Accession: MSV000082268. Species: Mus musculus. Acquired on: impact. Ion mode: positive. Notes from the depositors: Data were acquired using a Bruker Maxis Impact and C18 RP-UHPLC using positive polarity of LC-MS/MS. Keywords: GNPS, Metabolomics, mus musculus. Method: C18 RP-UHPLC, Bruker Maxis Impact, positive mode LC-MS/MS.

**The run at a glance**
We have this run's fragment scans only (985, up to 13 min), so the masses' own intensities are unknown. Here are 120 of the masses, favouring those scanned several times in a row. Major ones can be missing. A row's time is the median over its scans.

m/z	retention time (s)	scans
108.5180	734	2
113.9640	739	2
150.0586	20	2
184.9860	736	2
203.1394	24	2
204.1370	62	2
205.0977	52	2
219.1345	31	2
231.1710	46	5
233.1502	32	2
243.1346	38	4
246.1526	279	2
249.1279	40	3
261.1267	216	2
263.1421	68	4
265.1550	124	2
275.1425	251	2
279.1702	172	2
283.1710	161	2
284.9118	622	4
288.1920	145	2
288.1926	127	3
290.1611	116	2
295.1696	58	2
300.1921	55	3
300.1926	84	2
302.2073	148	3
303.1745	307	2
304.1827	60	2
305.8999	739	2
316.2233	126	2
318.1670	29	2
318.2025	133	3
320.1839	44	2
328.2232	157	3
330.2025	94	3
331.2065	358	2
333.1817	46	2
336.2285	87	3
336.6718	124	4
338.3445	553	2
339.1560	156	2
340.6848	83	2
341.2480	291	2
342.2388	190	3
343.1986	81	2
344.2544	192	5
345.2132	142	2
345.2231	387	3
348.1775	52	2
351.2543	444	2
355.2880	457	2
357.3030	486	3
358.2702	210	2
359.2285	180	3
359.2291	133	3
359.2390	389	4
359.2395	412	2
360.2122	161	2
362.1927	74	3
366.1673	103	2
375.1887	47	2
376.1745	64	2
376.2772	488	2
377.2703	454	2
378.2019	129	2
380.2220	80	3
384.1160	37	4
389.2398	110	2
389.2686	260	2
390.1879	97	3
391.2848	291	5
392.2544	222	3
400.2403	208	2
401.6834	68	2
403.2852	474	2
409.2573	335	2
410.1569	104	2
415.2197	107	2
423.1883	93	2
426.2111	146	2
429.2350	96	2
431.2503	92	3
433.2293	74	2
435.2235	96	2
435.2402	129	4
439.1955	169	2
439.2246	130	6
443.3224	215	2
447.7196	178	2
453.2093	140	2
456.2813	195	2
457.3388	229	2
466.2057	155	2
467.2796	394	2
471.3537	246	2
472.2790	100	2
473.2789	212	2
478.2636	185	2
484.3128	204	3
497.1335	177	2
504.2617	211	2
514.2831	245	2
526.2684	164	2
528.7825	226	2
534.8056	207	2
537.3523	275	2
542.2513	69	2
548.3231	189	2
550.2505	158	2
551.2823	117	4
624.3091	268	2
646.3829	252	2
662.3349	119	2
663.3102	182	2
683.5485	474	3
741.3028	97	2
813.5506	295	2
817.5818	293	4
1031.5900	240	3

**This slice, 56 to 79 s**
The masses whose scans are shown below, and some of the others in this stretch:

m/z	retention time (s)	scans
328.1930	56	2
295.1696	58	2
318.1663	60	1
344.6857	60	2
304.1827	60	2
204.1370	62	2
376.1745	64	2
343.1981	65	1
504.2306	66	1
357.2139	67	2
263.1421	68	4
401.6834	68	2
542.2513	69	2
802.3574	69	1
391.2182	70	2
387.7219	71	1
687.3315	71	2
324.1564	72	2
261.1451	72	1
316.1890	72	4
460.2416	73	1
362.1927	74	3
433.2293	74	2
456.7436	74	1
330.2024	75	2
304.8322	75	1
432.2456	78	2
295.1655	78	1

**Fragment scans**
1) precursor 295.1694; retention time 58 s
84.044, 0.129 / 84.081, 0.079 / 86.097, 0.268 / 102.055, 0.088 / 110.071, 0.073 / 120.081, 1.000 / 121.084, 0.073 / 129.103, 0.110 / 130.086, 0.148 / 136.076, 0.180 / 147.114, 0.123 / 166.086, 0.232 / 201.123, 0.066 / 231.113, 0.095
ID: Ion C15H23N2O4+, likely [M+H]+ of C15H22N2O4; structure open.
Peak formulas, by exact mass: m/z 84.044 C4H6NO+; m/z 84.081 C5H10N+; m/z 86.097 C5H12N+; m/z 102.055 C4H8NO2+; m/z 130.086 C6H12NO2+; m/z 147.114 C6H15N2O2+; m/z 166.086 C9H12NO2+; m/z 201.123 C9H17N2O3+ (loss of C6H6O); m/z 231.113 C13H15N2O2+
Chance of each structure for C15H22N2O4 [M+H]+: 2-(6-aminohexanoylamino)-3-(4-hydroxyphenyl)propanoic acid, NCCCCCC(=O)NC(Cc1ccc(O)cc1)C(=O)O: 14%; H-Leu-Tyr-OH, CC(C)CC(N)C(=O)NC(Cc1ccc(O)cc1)C(=O)O: 13%; Ile-Tyr, CCC(C)C(N)C(=O)NC(Cc1ccc(O)cc1)C(=O)O: 4%; other: 69%

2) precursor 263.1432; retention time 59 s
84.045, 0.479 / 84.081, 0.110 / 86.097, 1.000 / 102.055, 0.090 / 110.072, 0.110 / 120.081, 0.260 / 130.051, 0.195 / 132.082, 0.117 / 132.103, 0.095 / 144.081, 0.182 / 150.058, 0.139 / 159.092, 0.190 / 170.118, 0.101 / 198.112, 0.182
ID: Ion C11H23N2O3S+, likely [M+H]+ of C11H22N2O3S; structure open. A better scan would help confirm this.
Peak formulas, by exact mass: m/z 84.045 C4H6NO+; m/z 84.081 C5H10N+; m/z 86.097 C5H12N+; m/z 102.055 C4H8NO2+; m/z 130.051 C5H8NO3+; m/z 132.082 C9H10N+; m/z 132.103 C6H14NO2+; m/z 144.081 C10H10N+; m/z 150.058 C5H12NO2S+; m/z 159.092 C10H11N2+; m/z 170.118 C9H16NO2+ (loss of C2H7NOS); m/z 198.112 C10H16NO3+

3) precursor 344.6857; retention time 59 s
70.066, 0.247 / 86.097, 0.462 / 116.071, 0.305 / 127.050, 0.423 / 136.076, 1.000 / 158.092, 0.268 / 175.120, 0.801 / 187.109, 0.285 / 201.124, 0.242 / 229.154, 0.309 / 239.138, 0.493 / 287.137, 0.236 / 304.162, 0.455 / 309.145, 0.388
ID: Fragments with one fitting formula: 116.071 C5H10NO2+, 86.097 C5H12N+, 70.066 C4H8N+. Commonly read as 86.097 (leucine or isoleucine immonium), 70.066 (proline immonium), though other structures fit.

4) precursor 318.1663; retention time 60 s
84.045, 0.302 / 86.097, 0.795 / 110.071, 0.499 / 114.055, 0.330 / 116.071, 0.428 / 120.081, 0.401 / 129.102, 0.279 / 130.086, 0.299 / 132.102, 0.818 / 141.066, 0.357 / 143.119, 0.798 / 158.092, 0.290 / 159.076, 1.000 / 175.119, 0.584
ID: Ion C13H24N3O6+, likely [M+H]+ of C13H23N3O6; structure open.
Peak formulas, by exact mass: m/z 84.045 C4H6NO+; m/z 86.097 C5H12N+; m/z 110.071 C5H8N3+; m/z 114.055 C5H8NO2+; m/z 116.071 C5H10NO2+; m/z 130.086 C6H12NO2+; m/z 132.102 C6H14NO2+; m/z 141.066 C6H9N2O2+; m/z 143.119 C7H15N2O+; m/z 158.092 C6H12N3O2+; m/z 159.076 C6H11N2O3+

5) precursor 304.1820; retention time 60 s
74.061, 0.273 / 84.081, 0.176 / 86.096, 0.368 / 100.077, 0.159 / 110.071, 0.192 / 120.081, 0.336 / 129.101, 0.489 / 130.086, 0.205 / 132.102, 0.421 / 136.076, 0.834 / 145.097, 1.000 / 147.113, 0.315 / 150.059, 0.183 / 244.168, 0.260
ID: Fragments with one fitting formula: 86.096 C5H12N+, 84.081 C5H10N+, 74.061 C3H8NO+. Commonly read as 86.096 (leucine or isoleucine immonium), 84.081 (lysine or pipecolate immonium), though other structures fit.

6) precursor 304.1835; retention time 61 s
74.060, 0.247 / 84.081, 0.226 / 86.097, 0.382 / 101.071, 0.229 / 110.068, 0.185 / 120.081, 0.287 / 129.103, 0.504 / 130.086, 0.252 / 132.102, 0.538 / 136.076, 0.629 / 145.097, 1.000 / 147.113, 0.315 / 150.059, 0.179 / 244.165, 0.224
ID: Tentative composition C13H26N3O5+. A better scan would help confirm this.
Peak formulas, by exact mass: m/z 74.060 C3H8NO+; m/z 84.081 C5H10N+; m/z 86.097 C5H12N+; m/z 101.071 C4H9N2O+; m/z 130.086 C6H12NO2+; m/z 132.102 C6H14NO2+; m/z 145.097 C6H13N2O2+; m/z 147.113 C6H15N2O2+; m/z 244.165 C11H22N3O3+ (loss of C2H4O2)
Chance of each structure for C13H25N3O5 [M+H]+: Ala-Thr-Leu, CC(C)CC(NC(=O)C(NC(=O)C(C)N)C(C)O)C(=O)O: 11%; Ala-Thr-Ile, CCC(C)C(NC(=O)C(NC(=O)C(C)N)C(C)O)C(=O)O: 4%; other: 85%

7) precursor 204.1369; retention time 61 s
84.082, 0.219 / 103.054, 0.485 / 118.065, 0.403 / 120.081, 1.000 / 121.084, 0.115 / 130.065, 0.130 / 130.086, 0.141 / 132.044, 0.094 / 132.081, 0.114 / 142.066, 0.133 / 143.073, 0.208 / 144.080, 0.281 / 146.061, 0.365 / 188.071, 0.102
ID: Candidate ion formulas, none certain: C13H18NO+ 0.31. Fragments with one fitting formula: 84.082 C5H10N+. Commonly read as 84.082 (lysine or pipecolate immonium), though other structures fit.

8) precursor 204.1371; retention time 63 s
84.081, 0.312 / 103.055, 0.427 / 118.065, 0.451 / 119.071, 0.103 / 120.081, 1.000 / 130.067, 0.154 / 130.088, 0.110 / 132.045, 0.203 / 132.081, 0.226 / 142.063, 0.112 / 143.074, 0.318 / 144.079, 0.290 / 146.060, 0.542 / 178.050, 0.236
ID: Candidate ion formulas, none certain: C13H18NO+ 0.49. Fragments with one fitting formula: 84.081 C5H10N+. Commonly read as 84.081 (lysine or pipecolate immonium), though other structures fit.

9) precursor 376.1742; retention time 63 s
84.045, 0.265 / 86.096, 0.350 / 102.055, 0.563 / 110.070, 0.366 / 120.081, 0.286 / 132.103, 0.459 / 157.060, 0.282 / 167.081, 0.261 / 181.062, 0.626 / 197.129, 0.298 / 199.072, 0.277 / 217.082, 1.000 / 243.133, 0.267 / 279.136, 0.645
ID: Ion C15H26N3O8+, likely [M+H]+ of C15H25N3O8; structure open. A better scan would help confirm this.
Peak formulas, by exact mass: m/z 84.045 C4H6NO+; m/z 86.096 C5H12N+; m/z 102.055 C4H8NO2+; m/z 110.070 C5H8N3+; m/z 132.103 C6H14NO2+; m/z 157.060 C6H9N2O3+; m/z 167.081 C8H11N2O2+; m/z 181.062 C8H9N2O3+; m/z 197.129 C10H17N2O2+; m/z 199.072 C8H11N2O4+; m/z 217.082 C8H13N2O5+; m/z 243.133 C11H19N2O4+; m/z 279.136 C14H19N2O4+
Chance of each structure for C15H25N3O8 [M+H]+: Asp-Glu-Leu, CC(C)CC(NC(=O)C(CCC(=O)O)NC(=O)C(N)CC(=O)O)C(=O)O: 9%; Asp-Glu-Ile, CCC(C)C(NC(=O)C(CCC(=O)O)NC(=O)C(N)CC(=O)O)C(=O)O: 6%; Glu-Asp-Ile, CCC(C)C(NC(=O)C(CC(=O)O)NC(=O)C(N)CCC(=O)O)C(=O)O: 4%; other: 81%

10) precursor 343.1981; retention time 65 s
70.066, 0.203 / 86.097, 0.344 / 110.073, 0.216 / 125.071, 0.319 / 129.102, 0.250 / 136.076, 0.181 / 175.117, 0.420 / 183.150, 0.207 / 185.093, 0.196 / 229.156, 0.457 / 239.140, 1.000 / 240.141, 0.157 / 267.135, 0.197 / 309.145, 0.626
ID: Ion C15H27N4O5+, likely [M+H]+ of C15H26N4O5; structure open.
Peak formulas, by exact mass: m/z 70.066 C4H8N+; m/z 86.097 C5H12N+; m/z 110.073 C5H8N3+; m/z 125.071 C6H9N2O+; m/z 175.117 C6H15N4O2+; m/z 183.150 C10H19N2O+; m/z 185.093 C8H13N2O3+; m/z 229.156 C11H21N2O3+; m/z 239.140 C12H19N2O3+; m/z 267.135 C13H19N2O4+ (loss of C2H8N2O)

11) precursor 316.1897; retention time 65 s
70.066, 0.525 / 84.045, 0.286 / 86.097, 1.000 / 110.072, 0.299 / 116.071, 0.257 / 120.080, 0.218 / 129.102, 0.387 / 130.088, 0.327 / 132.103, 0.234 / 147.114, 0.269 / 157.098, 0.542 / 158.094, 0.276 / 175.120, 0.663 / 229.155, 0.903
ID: Tentative composition C14H26N3O5+. A better scan would help confirm this.
Peak formulas, by exact mass: m/z 70.066 C4H8N+; m/z 84.045 C4H6NO+; m/z 86.097 C5H12N+; m/z 110.072 C5H8N3+; m/z 116.071 C5H10NO2+; m/z 130.088 C6H12NO2+; m/z 132.103 C6H14NO2+; m/z 147.114 C6H15N2O2+; m/z 157.098 C7H13N2O2+; m/z 229.155 C11H21N2O3+ (loss of C3H5NO2)
Chance of each structure for C14H25N3O5 [M+H]+: Ser-Pro-Ile, CCC(C)C(NC(=O)C1CCCN1C(=O)C(N)CO)C(=O)O: 16%; Ser-Pro-Leu, CC(C)CC(NC(=O)C1CCCN1C(=O)C(N)CO)C(=O)O: 5%; other: 79%

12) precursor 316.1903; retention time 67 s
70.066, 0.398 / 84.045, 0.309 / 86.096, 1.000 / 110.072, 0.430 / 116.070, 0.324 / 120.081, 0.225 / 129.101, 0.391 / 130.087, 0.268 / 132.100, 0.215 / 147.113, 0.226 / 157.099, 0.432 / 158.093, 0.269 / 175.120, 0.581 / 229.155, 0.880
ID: Tentative composition C14H26N3O5+. A better scan would help confirm this.
Peak formulas, by exact mass: m/z 70.066 C4H8N+; m/z 84.045 C4H6NO+; m/z 86.096 C5H12N+; m/z 110.072 C5H8N3+; m/z 116.070 C5H10NO2+; m/z 130.087 C6H12NO2+; m/z 147.113 C6H15N2O2+; m/z 157.099 C7H13N2O2+; m/z 158.093 C6H12N3O2+; m/z 229.155 C11H21N2O3+ (loss of C3H5NO2)
Chance of each structure for C14H25N3O5 [M+H]+: Ser-Pro-Ile, CCC(C)C(NC(=O)C1CCCN1C(=O)C(N)CO)C(=O)O: 16%; Ser-Pro-Leu, CC(C)CC(NC(=O)C1CCCN1C(=O)C(N)CO)C(=O)O: 5%; other: 79%

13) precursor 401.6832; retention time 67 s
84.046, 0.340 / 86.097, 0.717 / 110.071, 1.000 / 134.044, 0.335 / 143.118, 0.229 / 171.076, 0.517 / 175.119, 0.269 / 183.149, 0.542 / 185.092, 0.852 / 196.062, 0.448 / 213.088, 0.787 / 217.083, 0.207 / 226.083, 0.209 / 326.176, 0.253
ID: Fragments with one fitting formula: 86.097 C5H12N+, 84.046 C4H6NO+. Commonly read as 86.097 (leucine or isoleucine immonium), 84.046 (glutamate or glutamine fragment), though other structures fit.

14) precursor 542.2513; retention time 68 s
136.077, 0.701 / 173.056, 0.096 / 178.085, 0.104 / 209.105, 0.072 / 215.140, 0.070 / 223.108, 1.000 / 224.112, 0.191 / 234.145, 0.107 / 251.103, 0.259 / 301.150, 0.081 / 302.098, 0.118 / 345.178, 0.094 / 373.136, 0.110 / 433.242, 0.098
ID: Tentative composition C21H37N5NaO10+. This ion alone may not settle the call.
Peak formulas, by exact mass: m/z 433.242 C20H34N4NaO5+

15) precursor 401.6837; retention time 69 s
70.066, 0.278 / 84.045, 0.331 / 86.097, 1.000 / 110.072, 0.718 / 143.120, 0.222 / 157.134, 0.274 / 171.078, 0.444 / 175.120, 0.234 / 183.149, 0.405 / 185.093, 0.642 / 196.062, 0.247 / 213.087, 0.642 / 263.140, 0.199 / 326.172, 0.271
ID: Fragments with one fitting formula: 86.097 C5H12N+, 84.045 C4H6NO+, 70.066 C4H8N+. Commonly read as 86.097 (leucine or isoleucine immonium), 84.045 (glutamate or glutamine fragment), 70.066 (proline immonium), though other structures fit.

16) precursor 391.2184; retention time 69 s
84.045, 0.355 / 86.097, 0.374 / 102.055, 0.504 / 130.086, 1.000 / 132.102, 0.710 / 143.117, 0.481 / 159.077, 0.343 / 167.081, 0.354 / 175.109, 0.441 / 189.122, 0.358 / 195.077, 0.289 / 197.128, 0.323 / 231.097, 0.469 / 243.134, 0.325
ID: Tentative composition C16H31N4O7+.
Peak formulas, by exact mass: m/z 84.045 C4H6NO+; m/z 86.097 C5H12N+; m/z 102.055 C4H8NO2+; m/z 130.086 C6H12NO2+; m/z 132.102 C6H14NO2+; m/z 143.117 C7H15N2O+; m/z 159.077 C6H11N2O3+; m/z 167.081 C8H11N2O2+; m/z 175.109 C7H15N2O3+; m/z 189.122 C8H17N2O3+; m/z 195.077 C9H11N2O3+; m/z 197.128 C10H17N2O2+; m/z 231.097 C9H15N2O5+; m/z 243.134 C11H19N2O4+
Chance of each structure for C16H30N4O7 [M+H]+: CC(C)CC(NC(=O)CNC(=O)C(NC(=O)C(N)C(C)O)C(C)O)C(=O)O (in silico): 8%; CCC(C)C(NC(=O)CNC(=O)C(NC(=O)C(N)C(C)O)C(C)O)C(=O)O (in silico): 5%; other: 87%

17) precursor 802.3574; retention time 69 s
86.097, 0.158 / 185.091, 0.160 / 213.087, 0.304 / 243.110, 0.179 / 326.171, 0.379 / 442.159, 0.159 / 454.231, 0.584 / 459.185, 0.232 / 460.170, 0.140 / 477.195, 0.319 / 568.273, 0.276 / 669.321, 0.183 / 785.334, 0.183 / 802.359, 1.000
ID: Losses from the precursor: NH3 to 785.334. Fragments with one fitting formula: 86.097 C5H12N+. Commonly read as 86.097 (leucine or isoleucine immonium), though other structures fit.

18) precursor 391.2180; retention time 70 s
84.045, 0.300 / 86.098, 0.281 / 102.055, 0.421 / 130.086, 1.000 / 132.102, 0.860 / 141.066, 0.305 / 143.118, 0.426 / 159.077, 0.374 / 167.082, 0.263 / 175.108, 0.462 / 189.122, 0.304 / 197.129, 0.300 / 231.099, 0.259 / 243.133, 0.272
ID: Tentative composition C16H31N4O7+.
Peak formulas, by exact mass: m/z 84.045 C4H6NO+; m/z 86.098 C5H12N+; m/z 102.055 C4H8NO2+; m/z 130.086 C6H12NO2+; m/z 132.102 C6H14NO2+; m/z 141.066 C6H9N2O2+; m/z 143.118 C7H15N2O+; m/z 159.077 C6H11N2O3+; m/z 167.082 C8H11N2O2+; m/z 175.108 C7H15N2O3+; m/z 189.122 C8H17N2O3+; m/z 197.129 C10H17N2O2+; m/z 243.133 C11H19N2O4+
Chance of each structure for C16H30N4O7 [M+H]+: CC(C)CC(NC(=O)CNC(=O)C(NC(=O)C(N)C(C)O)C(C)O)C(=O)O (in silico): 8%; CCC(C)C(NC(=O)CNC(=O)C(NC(=O)C(N)C(C)O)C(C)O)C(=O)O (in silico): 5%; other: 87%

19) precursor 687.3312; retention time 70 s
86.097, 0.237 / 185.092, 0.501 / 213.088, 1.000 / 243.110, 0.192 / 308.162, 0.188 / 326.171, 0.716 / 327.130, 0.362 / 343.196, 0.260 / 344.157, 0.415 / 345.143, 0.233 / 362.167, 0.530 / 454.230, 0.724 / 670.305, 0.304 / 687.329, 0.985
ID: Ion C28H47N8O12+, likely [M+H]+ of C28H46N8O12; structure open.
Peak formulas, by exact mass: m/z 86.097 C5H12N+; m/z 670.305 C28H44N7O12+ (loss of NH3); m/z 687.329 precursor

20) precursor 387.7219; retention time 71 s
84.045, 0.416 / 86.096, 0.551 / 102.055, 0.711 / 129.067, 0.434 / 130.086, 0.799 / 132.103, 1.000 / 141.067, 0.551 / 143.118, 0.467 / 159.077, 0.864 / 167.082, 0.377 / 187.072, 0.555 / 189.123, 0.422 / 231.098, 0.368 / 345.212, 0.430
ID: Fragments with one fitting formula: 102.055 C4H8NO2+, 86.096 C5H12N+, 84.045 C4H6NO+. Commonly read as 86.096 (leucine or isoleucine immonium), 84.045 (glutamate or glutamine fragment), though other structures fit.

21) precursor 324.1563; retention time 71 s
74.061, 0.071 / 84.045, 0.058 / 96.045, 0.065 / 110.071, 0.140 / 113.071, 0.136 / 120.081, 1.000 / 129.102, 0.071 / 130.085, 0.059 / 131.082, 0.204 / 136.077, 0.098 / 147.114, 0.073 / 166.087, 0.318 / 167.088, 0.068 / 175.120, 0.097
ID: Tentatively Gly-Thr-Phe, CC(O)C(NC(=O)CN)C(=O)NC(Cc1ccccc1)C(=O)O or a related isomer (C15H21N3O5, [M+H]+).
Peak formulas, by exact mass: m/z 74.061 C3H8NO+; m/z 84.045 C4H6NO+; m/z 96.045 C5H6NO+; m/z 110.071 C5H8N3+; m/z 113.071 C5H9N2O+; m/z 130.085 C6H12NO2+; m/z 131.082 C5H11N2O2+; m/z 147.114 C6H15N2O2+; m/z 166.087 C9H12NO2+

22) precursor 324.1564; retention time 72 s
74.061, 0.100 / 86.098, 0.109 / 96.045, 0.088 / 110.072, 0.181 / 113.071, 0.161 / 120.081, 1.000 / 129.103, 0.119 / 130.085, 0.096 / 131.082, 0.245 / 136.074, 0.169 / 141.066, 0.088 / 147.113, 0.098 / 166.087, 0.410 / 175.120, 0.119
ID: Tentatively Gly-Thr-Phe, CC(O)C(NC(=O)CN)C(=O)NC(Cc1ccccc1)C(=O)O or a related isomer (C15H21N3O5, [M+H]+).
Peak formulas, by exact mass: m/z 74.061 C3H8NO+; m/z 86.098 C5H12N+; m/z 96.045 C5H6NO+; m/z 110.072 C5H8N3+; m/z 113.071 C5H9N2O+; m/z 130.085 C6H12NO2+; m/z 131.082 C5H11N2O2+; m/z 141.066 C6H9N2O2+; m/z 147.113 C6H15N2O2+; m/z 166.087 C9H12NO2+

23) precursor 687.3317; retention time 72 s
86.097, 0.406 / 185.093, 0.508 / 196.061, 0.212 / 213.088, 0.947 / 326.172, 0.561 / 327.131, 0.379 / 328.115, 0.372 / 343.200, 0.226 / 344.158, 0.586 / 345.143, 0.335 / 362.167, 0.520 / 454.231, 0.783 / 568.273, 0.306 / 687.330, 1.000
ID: Ion C28H47N8O12+, likely [M+H]+ of C28H46N8O12; structure open.
Peak formulas, by exact mass: m/z 86.097 C5H12N+; m/z 185.093 C8H13N2O3+; m/z 568.273 C24H38N7O9+; m/z 687.330 precursor

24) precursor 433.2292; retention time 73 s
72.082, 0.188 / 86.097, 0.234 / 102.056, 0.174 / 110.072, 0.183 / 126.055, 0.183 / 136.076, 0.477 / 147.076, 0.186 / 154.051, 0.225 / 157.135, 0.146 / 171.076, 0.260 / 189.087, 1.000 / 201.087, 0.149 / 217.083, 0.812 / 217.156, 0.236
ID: Ion C18H33N4O8+, likely [M+H]+ of C18H32N4O8; structure open.
Peak formulas, by exact mass: m/z 72.082 C4H10N+; m/z 86.097 C5H12N+; m/z 102.056 C4H8NO2+; m/z 110.072 C5H8N3+; m/z 126.055 C6H8NO2+; m/z 147.076 C5H11N2O3+; m/z 154.051 C7H8NO3+; m/z 157.135 C8H17N2O+; m/z 171.076 C7H11N2O3+; m/z 189.087 C7H13N2O4+; m/z 201.087 C8H13N2O4+; m/z 217.083 C8H13N2O5+; m/z 217.156 C10H21N2O3+
Chance of each structure for C18H32N4O8 [M+H]+: CC(C)C(NC(=O)C(NC(=O)C(CCC(=O)O)NC(=O)C(N)CO)C(C)C)C(=O)O (in silico): 11%; CC(C)C(NC(=O)C(NC(=O)C(NC(=O)C(N)CC(=O)O)C(C)O)C(C)C)C(=O)O (in silico): 3%; other: 86%

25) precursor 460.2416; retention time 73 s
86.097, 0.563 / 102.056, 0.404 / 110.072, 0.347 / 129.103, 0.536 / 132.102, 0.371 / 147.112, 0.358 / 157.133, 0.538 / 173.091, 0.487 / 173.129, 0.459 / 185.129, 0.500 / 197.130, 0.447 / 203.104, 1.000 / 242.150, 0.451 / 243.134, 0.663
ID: Ion C19H34N5O8+, likely [M+H]+ of C19H33N5O8; structure open. A better scan would help confirm this.
Peak formulas, by exact mass: m/z 86.097 C5H12N+; m/z 102.056 C4H8NO2+; m/z 110.072 C5H8N3+; m/z 132.102 C6H14NO2+; m/z 147.112 C6H15N2O2+; m/z 157.133 C8H17N2O+; m/z 173.091 C7H13N2O3+; m/z 173.129 C8H17N2O2+; m/z 185.129 C9H17N2O2+; m/z 197.130 C10H17N2O2+; m/z 203.104 C8H15N2O4+; m/z 242.150 C11H20N3O3+; m/z 243.134 C11H19N2O4+

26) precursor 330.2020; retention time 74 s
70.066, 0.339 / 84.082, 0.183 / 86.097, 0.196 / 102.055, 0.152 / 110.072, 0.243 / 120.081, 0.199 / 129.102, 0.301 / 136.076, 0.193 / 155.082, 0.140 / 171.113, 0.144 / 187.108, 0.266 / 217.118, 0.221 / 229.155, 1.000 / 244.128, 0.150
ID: Ion C15H28N3O5+, likely [M+H]+ of C15H27N3O5; structure open.
Peak formulas, by exact mass: m/z 70.066 C4H8N+; m/z 84.082 C5H10N+; m/z 86.097 C5H12N+; m/z 102.055 C4H8NO2+; m/z 110.072 C5H8N3+; m/z 155.082 C7H11N2O2+; m/z 171.113 C8H15N2O2+; m/z 187.108 C8H15N2O3+; m/z 217.118 C9H17N2O4+; m/z 229.155 C11H21N2O3+; m/z 244.128 C10H18N3O4+ (loss of C5H10O)

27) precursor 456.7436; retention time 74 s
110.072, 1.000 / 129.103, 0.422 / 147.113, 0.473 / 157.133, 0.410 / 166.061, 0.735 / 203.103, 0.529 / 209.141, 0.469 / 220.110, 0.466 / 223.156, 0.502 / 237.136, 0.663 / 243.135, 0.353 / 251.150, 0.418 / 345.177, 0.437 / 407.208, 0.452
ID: Unassigned.

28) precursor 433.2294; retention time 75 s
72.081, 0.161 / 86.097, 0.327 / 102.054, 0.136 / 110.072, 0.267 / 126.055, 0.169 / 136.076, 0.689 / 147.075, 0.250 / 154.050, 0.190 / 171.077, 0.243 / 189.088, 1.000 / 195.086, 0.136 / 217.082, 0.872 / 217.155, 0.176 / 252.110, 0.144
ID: Ion C18H33N4O8+, likely [M+H]+ of C18H32N4O8; structure open.
Peak formulas, by exact mass: m/z 72.081 C4H10N+; m/z 86.097 C5H12N+; m/z 102.054 C4H8NO2+; m/z 110.072 C5H8N3+; m/z 126.055 C6H8NO2+; m/z 147.075 C5H11N2O3+; m/z 154.050 C7H8NO3+; m/z 171.077 C7H11N2O3+; m/z 189.088 C7H13N2O4+; m/z 217.082 C8H13N2O5+; m/z 217.155 C10H21N2O3+; m/z 252.110 C9H18NO7+
Chance of each structure for C18H32N4O8 [M+H]+: CC(C)C(NC(=O)C(NC(=O)C(CCC(=O)O)NC(=O)C(N)CO)C(C)C)C(=O)O (in silico): 11%; CC(C)C(NC(=O)C(NC(=O)C(NC(=O)C(N)CC(=O)O)C(C)O)C(C)C)C(=O)O (in silico): 3%; other: 86%

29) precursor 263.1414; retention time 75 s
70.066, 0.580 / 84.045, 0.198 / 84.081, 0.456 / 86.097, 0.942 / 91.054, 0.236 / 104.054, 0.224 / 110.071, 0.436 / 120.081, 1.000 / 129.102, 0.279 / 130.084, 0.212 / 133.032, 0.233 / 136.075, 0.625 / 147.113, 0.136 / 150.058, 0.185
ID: Ion C14H19N2O3+, likely [M+H]+ of C14H18N2O3; structure open.
Peak formulas, by exact mass: m/z 70.066 C4H8N+; m/z 84.045 C4H6NO+; m/z 84.081 C5H10N+; m/z 86.097 C5H12N+; m/z 91.054 C7H7+; m/z 147.113 C6H15N2O2+

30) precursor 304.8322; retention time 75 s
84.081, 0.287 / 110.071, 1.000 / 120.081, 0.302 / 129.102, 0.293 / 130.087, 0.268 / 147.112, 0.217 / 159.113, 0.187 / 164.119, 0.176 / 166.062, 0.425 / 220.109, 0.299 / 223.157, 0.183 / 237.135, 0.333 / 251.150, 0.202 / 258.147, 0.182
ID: Fragments with one fitting formula: 84.081 C5H10N+. Commonly read as 84.081 (lysine or pipecolate immonium), though other structures fit.

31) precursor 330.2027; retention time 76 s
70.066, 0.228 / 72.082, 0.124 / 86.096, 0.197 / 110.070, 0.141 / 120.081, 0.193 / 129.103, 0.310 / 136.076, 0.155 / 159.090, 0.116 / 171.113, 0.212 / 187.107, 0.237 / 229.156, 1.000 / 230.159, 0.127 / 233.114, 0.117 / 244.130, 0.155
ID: Ion C15H28N3O5+, likely [M+H]+ of C15H27N3O5; structure open.
Peak formulas, by exact mass: m/z 70.066 C4H8N+; m/z 72.082 C4H10N+; m/z 86.096 C5H12N+; m/z 110.070 C5H8N3+; m/z 171.113 C8H15N2O2+; m/z 187.107 C8H15N2O3+; m/z 229.156 C11H21N2O3+; m/z 233.114 C9H17N2O5+ (loss of C6H11N); m/z 244.130 C10H18N3O4+ (loss of C5H10O)

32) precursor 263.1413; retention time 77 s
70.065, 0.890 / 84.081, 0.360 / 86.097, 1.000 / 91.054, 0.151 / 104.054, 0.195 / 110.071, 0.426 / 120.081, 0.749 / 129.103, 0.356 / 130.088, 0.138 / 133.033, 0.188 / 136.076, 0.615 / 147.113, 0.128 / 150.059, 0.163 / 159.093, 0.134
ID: Ion C14H19N2O3+, likely [M+H]+ of C14H18N2O3; structure open.
Peak formulas, by exact mass: m/z 70.065 C4H8N+; m/z 84.081 C5H10N+; m/z 86.097 C5H12N+; m/z 91.054 C7H7+; m/z 130.088 C6H12NO2+; m/z 147.113 C6H15N2O2+; m/z 159.093 C10H11N2+

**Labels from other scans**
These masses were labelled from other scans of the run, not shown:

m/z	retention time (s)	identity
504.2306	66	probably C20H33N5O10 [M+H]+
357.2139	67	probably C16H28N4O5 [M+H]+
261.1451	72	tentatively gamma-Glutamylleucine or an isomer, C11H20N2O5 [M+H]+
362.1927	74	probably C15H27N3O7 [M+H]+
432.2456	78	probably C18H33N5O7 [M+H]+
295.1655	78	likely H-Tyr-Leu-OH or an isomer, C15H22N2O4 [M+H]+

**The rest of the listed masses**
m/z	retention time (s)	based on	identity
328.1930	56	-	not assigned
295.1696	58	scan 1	probably C15H22N2O4 [M+H]+
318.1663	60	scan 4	probably C13H23N3O6 [M+H]+
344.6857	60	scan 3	not assigned
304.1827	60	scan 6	tentatively C13H26N3O5+
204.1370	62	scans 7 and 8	not assigned
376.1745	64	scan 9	probably C15H25N3O8 [M+H]+
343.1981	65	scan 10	probably C15H26N4O5 [M+H]+
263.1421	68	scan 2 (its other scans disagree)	probably C11H22N2O3S [M+H]+
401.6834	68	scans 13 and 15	not assigned
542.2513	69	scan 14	tentatively C21H37N5NaO10+
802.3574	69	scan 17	not assigned
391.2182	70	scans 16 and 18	tentatively C16H31N4O7+
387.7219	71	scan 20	not assigned
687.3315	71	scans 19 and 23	probably C28H46N8O12 [M+H]+
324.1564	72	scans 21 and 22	tentatively Gly-Thr-Phe or an isomer, C15H21N3O5 [M+H]+
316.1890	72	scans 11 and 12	tentatively C14H26N3O5+
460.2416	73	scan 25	probably C19H33N5O8 [M+H]+
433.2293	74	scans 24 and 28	probably C18H32N4O8 [M+H]+
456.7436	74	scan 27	not assigned
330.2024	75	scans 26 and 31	probably C15H27N3O5 [M+H]+
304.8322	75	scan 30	not assigned